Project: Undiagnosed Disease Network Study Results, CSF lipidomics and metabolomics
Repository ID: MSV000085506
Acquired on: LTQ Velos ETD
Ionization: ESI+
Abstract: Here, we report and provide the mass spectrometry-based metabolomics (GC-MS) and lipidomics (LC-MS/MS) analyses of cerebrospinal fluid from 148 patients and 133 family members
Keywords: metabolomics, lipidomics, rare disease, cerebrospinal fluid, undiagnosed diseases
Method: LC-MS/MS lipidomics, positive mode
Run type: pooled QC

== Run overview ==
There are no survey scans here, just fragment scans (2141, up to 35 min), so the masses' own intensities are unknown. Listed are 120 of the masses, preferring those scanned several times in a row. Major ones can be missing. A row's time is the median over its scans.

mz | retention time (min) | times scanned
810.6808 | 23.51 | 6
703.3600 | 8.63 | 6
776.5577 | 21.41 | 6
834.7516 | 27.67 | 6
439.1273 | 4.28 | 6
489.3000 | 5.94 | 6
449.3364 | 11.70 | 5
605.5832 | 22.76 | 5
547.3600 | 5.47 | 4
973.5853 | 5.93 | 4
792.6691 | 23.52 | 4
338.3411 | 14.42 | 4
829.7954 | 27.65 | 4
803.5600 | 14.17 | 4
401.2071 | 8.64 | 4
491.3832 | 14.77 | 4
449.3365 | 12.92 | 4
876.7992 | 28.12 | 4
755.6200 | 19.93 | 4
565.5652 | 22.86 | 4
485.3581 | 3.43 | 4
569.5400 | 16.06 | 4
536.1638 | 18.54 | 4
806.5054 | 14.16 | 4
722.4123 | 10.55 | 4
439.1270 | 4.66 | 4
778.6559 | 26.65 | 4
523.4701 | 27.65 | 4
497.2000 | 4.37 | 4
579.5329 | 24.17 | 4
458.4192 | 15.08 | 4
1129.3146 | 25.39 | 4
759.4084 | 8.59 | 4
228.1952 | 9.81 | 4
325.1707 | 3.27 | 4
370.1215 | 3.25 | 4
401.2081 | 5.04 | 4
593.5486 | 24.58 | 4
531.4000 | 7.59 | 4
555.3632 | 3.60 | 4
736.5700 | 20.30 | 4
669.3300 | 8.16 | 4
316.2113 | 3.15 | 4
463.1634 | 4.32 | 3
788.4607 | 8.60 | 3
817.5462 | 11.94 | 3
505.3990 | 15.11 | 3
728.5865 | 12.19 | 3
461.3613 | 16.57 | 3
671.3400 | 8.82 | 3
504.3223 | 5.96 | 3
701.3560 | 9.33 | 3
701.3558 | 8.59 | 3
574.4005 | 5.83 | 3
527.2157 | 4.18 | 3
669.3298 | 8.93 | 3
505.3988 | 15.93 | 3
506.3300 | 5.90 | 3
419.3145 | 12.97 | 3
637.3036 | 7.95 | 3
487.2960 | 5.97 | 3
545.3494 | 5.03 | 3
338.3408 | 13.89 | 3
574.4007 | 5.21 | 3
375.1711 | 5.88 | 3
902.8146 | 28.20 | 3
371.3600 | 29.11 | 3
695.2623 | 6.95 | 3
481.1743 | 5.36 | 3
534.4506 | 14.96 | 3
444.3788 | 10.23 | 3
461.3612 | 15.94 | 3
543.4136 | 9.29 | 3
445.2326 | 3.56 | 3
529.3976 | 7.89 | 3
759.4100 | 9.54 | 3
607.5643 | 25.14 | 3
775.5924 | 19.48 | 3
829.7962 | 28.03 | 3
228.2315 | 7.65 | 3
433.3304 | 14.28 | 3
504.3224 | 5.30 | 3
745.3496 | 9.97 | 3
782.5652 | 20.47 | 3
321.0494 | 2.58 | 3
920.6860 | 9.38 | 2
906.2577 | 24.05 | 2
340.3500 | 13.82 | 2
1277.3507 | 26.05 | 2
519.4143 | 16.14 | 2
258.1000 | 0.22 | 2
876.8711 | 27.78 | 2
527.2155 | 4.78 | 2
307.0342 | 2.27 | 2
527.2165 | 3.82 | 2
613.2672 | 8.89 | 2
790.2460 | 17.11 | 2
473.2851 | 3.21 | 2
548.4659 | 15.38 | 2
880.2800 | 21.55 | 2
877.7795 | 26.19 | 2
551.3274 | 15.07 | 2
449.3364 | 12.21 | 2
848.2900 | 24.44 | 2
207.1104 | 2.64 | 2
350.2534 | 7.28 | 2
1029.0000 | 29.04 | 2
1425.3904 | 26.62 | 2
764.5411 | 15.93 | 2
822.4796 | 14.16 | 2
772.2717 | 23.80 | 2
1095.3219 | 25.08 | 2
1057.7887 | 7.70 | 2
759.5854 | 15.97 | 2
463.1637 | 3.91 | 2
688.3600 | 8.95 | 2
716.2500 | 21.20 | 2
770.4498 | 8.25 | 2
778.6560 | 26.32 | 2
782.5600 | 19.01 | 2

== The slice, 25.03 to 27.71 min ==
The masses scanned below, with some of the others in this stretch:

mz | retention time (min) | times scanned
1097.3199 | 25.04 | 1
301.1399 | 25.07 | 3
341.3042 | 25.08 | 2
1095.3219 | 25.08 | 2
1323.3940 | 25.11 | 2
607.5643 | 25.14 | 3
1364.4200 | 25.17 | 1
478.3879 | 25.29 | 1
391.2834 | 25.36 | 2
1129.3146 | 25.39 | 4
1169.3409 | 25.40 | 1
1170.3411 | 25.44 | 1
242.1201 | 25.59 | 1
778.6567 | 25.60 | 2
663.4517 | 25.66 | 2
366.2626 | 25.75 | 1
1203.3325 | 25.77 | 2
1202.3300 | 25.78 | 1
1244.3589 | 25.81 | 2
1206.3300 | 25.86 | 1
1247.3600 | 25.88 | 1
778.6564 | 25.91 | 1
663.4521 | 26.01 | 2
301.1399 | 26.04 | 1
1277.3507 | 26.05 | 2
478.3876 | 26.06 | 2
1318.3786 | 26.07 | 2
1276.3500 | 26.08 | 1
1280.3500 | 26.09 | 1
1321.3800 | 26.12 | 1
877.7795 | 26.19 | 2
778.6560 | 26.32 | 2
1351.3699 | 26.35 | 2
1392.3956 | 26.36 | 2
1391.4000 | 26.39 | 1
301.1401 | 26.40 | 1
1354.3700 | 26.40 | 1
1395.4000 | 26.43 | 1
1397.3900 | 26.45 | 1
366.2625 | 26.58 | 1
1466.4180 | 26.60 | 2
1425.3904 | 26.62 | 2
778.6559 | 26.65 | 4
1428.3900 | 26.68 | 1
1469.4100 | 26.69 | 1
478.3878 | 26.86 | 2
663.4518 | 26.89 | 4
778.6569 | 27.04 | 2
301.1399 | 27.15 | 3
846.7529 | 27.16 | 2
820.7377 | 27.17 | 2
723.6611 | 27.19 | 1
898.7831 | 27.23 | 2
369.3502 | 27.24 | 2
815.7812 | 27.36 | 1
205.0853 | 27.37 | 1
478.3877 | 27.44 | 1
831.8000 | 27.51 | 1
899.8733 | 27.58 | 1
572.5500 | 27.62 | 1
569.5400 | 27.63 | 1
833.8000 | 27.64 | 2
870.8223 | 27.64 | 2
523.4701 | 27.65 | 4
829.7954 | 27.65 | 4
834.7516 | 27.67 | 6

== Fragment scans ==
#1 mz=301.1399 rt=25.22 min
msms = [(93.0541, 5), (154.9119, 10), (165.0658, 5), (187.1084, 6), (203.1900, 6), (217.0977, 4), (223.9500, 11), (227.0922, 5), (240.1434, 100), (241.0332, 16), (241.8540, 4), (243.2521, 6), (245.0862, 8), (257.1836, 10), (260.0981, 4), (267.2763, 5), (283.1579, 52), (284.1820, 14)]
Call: Best ion formula, uncertain: C16H22NaO4+. This scan alone may not settle the call.

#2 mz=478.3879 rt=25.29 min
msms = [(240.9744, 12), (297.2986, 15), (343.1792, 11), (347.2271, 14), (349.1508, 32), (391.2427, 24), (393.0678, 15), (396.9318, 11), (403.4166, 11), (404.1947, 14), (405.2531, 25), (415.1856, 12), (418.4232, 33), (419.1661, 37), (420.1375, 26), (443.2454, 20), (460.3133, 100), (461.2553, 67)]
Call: Best ion formula, uncertain: C29H52NO4+. Much of the strong signal is not assigned to this ion.

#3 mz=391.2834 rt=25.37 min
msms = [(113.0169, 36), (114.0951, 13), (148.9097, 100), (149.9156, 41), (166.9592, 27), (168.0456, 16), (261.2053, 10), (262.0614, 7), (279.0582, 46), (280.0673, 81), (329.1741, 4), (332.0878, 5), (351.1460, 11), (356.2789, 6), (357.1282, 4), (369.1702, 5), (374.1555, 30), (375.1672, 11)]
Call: Best ion formula, uncertain: C24H39O4+. This scan alone may not settle the call. Much of the strong signal is not assigned to this ion.

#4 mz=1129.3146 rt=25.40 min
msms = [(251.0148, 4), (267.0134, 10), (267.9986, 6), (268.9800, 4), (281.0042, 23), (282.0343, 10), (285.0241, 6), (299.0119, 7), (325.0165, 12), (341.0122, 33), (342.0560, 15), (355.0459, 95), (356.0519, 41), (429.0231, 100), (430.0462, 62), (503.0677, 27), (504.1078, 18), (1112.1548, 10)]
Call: Likely siloxane background ion. This scan alone may not settle the call.

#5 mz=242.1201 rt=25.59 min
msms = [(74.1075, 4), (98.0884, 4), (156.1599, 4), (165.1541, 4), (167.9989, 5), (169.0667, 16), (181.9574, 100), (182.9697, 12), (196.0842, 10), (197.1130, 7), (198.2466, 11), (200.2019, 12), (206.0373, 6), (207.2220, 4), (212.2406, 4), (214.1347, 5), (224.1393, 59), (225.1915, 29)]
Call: Best ion formula, uncertain: C12H20NO2S+. This scan alone may not settle the call. Much of the strong signal is not assigned to this ion.

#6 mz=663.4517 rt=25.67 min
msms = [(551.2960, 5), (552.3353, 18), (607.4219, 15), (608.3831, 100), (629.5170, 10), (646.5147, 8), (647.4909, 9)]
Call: Composition C42H64O4P+; not identified further. This scan alone may not settle the call. Much of the strong signal is not assigned to this ion.

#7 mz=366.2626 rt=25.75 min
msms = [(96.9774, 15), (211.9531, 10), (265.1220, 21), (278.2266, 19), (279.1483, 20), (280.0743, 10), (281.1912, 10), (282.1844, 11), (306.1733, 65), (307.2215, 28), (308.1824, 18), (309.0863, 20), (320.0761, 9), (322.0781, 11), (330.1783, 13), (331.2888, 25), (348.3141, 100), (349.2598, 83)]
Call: Best ion formula, uncertain: C21H36NO4+. Much of the strong signal is not assigned to this ion.

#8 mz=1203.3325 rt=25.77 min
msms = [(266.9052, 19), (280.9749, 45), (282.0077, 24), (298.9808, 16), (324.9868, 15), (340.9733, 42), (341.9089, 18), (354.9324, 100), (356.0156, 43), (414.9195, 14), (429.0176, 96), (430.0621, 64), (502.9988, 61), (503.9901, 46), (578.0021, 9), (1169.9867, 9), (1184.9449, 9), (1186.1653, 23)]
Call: Likely siloxane background ion. This scan alone may not settle the call.

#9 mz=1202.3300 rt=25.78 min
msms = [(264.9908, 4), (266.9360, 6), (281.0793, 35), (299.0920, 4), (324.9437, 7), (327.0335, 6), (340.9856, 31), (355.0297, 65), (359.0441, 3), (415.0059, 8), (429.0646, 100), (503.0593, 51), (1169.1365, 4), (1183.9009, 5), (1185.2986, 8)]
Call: Likely siloxane background ion. This scan alone may not settle the call.

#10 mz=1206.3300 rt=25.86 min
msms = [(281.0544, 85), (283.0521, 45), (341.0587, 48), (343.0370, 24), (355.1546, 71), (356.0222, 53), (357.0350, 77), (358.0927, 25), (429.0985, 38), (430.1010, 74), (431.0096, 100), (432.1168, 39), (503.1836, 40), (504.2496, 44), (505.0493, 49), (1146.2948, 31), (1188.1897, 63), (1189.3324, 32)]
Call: Likely siloxane background ion. This scan alone may not settle the call.

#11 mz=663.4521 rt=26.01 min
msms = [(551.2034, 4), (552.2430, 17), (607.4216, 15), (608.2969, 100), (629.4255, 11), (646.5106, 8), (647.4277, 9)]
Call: Composition C42H64O4P+; not identified further. This scan alone may not settle the call. Much of the strong signal is not assigned to this ion.

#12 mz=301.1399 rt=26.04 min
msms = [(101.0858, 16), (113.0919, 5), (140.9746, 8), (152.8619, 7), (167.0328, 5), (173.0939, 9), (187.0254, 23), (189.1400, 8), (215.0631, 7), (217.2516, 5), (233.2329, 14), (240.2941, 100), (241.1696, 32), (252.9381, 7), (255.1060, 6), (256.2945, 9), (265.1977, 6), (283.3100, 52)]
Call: Composition C16H22NaO4+; not identified further. Another ion of the same compound would help confirm this.

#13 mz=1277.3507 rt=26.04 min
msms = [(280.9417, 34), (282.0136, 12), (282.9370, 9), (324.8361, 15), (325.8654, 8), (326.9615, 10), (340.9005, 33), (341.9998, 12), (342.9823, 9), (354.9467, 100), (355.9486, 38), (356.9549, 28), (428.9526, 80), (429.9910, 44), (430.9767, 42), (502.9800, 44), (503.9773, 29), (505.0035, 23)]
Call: Likely siloxane background ion. This scan alone may not settle the call.

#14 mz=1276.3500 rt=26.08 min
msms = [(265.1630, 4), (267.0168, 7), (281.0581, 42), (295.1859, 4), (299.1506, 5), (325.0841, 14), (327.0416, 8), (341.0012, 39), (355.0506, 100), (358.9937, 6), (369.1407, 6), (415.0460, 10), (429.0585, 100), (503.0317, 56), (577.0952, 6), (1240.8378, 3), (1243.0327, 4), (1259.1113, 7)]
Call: Likely siloxane background ion. This scan alone may not settle the call.

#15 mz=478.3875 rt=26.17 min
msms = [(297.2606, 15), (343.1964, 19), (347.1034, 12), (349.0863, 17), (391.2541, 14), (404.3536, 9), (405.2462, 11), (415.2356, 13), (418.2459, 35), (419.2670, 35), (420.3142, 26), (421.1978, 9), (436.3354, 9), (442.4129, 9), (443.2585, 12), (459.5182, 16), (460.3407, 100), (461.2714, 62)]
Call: Best ion formula, uncertain: C29H52NO4+. Much of the strong signal is not assigned to this ion.

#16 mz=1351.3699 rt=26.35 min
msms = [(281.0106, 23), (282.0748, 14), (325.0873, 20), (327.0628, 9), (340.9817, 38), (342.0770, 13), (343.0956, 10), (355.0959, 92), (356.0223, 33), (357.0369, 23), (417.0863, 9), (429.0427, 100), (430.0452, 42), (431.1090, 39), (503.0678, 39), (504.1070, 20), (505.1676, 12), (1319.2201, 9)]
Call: Likely siloxane background ion. This scan alone may not settle the call.

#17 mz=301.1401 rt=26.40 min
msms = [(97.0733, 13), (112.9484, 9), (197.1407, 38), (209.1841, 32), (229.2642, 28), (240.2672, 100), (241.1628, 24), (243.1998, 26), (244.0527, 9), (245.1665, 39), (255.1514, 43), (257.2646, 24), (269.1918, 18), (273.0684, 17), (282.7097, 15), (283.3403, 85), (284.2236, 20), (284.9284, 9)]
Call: Composition C16H22NaO4+; not identified further. Another ion of the same compound would help confirm this.

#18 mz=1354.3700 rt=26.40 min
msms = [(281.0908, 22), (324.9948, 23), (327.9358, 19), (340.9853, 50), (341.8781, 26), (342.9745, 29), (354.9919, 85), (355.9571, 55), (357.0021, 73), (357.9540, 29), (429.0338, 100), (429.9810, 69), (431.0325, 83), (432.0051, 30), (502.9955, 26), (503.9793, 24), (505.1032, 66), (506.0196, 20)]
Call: Likely siloxane background ion. This scan alone may not settle the call.

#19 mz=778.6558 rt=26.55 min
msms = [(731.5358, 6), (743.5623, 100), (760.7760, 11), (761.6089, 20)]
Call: Best ion formula, uncertain: C47H88NO7+. This scan alone may not settle the call. Much of the strong signal is not assigned to this ion.

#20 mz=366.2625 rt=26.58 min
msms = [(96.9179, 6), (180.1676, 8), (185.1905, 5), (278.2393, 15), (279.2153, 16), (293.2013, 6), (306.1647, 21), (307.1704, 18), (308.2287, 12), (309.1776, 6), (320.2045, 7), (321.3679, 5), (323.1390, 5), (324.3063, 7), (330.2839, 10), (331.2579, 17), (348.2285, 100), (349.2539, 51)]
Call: Best ion formula, uncertain: C21H36NO4+. Much of the strong signal is not assigned to this ion.

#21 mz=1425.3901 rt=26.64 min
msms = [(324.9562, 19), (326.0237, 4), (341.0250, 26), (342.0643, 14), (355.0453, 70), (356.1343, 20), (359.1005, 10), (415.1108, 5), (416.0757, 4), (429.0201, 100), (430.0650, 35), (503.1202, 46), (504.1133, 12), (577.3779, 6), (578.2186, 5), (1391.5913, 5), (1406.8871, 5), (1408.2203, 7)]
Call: Likely siloxane background ion. This scan alone may not settle the call.

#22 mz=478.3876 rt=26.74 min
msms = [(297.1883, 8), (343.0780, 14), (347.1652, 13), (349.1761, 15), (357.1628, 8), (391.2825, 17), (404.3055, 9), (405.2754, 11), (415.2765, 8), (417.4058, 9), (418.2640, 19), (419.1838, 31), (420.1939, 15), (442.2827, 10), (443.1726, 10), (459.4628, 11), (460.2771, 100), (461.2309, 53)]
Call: Best ion formula, uncertain: C29H52NO4+. Much of the strong signal is not assigned to this ion.

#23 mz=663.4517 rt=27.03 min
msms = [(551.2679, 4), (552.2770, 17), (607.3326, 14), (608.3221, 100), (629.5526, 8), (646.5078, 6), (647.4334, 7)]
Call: Composition C42H64O4P+; not identified further. This scan alone may not settle the call. Much of the strong signal is not assigned to this ion.

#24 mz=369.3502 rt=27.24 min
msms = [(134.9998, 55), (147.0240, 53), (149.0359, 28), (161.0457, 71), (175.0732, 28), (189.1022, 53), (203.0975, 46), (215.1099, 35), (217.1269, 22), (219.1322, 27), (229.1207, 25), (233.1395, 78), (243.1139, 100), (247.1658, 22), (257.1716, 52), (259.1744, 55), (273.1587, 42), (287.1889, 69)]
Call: Composition C27H45+; not identified further. This scan alone may not settle the call. Much of the strong signal is not assigned to this ion.

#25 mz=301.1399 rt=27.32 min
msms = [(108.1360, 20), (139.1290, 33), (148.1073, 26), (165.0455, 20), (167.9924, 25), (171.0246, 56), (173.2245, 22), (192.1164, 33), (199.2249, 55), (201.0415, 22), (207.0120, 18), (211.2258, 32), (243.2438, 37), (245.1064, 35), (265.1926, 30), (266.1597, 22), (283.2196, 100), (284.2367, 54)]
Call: Composition C16H22NaO4+; not identified further. This scan alone may not settle the call.

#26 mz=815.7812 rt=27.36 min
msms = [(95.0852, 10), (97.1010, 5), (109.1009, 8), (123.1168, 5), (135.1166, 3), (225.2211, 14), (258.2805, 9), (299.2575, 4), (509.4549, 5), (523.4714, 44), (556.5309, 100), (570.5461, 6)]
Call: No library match. No formula scored well. By mass alone: 123.1168 C9H15+, 109.1009 C8H13+, 95.0852 C7H11+.

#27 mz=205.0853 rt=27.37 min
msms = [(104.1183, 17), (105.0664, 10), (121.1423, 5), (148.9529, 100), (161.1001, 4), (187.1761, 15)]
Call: Best ion formula, uncertain: C12H13O3+. This scan alone may not settle the call. Much of the strong signal is not assigned to this ion.

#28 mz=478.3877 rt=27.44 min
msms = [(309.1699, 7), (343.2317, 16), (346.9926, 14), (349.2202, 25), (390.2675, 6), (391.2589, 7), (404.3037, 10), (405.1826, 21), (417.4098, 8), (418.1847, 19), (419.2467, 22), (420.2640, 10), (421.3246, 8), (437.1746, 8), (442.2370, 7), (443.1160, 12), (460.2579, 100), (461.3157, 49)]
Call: Best ion formula, uncertain: C29H52NO4+. This scan alone may not settle the call. Much of the strong signal is not assigned to this ion.

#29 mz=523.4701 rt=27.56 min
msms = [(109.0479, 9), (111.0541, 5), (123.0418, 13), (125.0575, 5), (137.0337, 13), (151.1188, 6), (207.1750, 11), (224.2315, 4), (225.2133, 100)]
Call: Composition C33H63O4+; not identified further. This scan alone may not settle the call.

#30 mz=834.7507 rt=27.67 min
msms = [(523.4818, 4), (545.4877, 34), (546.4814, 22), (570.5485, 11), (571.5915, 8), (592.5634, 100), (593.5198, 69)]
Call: Best ion formula, uncertain: C52H100NO6+. This scan alone may not settle the call.

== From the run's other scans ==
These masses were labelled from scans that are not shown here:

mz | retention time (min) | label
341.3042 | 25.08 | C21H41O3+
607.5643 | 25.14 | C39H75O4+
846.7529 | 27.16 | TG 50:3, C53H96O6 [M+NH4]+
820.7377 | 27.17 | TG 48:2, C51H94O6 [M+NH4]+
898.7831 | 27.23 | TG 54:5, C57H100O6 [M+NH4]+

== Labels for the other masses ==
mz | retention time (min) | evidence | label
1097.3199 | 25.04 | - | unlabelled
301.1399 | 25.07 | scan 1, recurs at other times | tentatively C16H22NaO4+ (perhaps background, or a peak's tail)
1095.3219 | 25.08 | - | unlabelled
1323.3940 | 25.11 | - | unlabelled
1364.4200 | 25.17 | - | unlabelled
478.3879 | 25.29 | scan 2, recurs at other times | tentatively C29H52NO4+ (the spectrum may be mixed) (perhaps background, or a peak's tail)
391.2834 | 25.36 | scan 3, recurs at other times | tentatively C24H39O4+ (the spectrum may be mixed) (perhaps background, or a peak's tail)
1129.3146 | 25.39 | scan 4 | probably a siloxane background ion
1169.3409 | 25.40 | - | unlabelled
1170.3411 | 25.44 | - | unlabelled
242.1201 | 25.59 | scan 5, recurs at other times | tentatively C12H20NO2S+ (the spectrum may be mixed) (perhaps background, or a peak's tail)
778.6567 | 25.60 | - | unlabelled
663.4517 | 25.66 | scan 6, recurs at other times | probably C42H64O4P+ (the spectrum may be mixed) (perhaps background, or a peak's tail)
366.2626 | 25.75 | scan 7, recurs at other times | tentatively C21H36NO4+ (the spectrum may be mixed) (perhaps background, or a peak's tail)
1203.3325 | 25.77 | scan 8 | probably a siloxane background ion
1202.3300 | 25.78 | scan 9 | probably a siloxane background ion
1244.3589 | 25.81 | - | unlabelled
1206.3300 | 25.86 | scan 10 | probably a siloxane background ion
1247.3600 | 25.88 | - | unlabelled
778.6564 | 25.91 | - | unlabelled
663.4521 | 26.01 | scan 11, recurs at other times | probably C42H64O4P+ (the spectrum may be mixed) (perhaps background, or a peak's tail)
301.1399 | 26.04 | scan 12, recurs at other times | probably C16H22NaO4+ (perhaps background, or a peak's tail)
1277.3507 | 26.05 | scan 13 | probably a siloxane background ion
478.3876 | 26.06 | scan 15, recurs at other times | tentatively C29H52NO4+ (the spectrum may be mixed) (perhaps background, or a peak's tail)
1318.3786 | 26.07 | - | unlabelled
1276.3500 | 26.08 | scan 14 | probably a siloxane background ion
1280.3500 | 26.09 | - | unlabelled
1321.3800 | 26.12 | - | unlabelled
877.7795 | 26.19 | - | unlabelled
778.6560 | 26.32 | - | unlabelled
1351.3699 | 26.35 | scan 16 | probably a siloxane background ion
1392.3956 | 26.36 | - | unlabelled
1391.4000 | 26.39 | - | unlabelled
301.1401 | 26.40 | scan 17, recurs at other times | probably C16H22NaO4+ (perhaps background, or a peak's tail)
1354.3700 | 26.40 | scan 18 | probably a siloxane background ion
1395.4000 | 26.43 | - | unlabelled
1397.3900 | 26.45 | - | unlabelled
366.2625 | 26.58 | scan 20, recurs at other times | tentatively C21H36NO4+ (the spectrum may be mixed) (perhaps background, or a peak's tail)
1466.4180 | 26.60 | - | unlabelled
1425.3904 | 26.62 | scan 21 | probably a siloxane background ion
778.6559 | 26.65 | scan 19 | tentatively C47H88NO7+ (the spectrum may be mixed)
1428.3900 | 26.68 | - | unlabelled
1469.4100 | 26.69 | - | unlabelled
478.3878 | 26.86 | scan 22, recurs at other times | tentatively C29H52NO4+ (the spectrum may be mixed) (perhaps background, or a peak's tail)
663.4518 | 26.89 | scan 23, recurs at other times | probably C42H64O4P+ (the spectrum may be mixed) (perhaps background, or a peak's tail)
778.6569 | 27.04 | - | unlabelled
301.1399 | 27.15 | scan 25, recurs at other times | probably C16H22NaO4+ (perhaps background, or a peak's tail)
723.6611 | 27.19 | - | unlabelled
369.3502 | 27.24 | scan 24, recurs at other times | probably C27H45+ (the spectrum may be mixed) (perhaps background, or a peak's tail)
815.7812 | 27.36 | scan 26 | unlabelled
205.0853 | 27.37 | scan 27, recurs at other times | tentatively C12H13O3+ (the spectrum may be mixed) (perhaps background, or a peak's tail)
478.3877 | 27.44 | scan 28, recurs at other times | tentatively C29H52NO4+ (the spectrum may be mixed) (perhaps background, or a peak's tail)
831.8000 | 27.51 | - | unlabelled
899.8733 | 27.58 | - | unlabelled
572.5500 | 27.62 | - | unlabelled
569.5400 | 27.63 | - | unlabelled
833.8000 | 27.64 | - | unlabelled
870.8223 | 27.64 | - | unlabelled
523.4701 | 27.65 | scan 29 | probably C33H63O4+
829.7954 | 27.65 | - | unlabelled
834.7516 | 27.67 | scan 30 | tentatively C52H100NO6+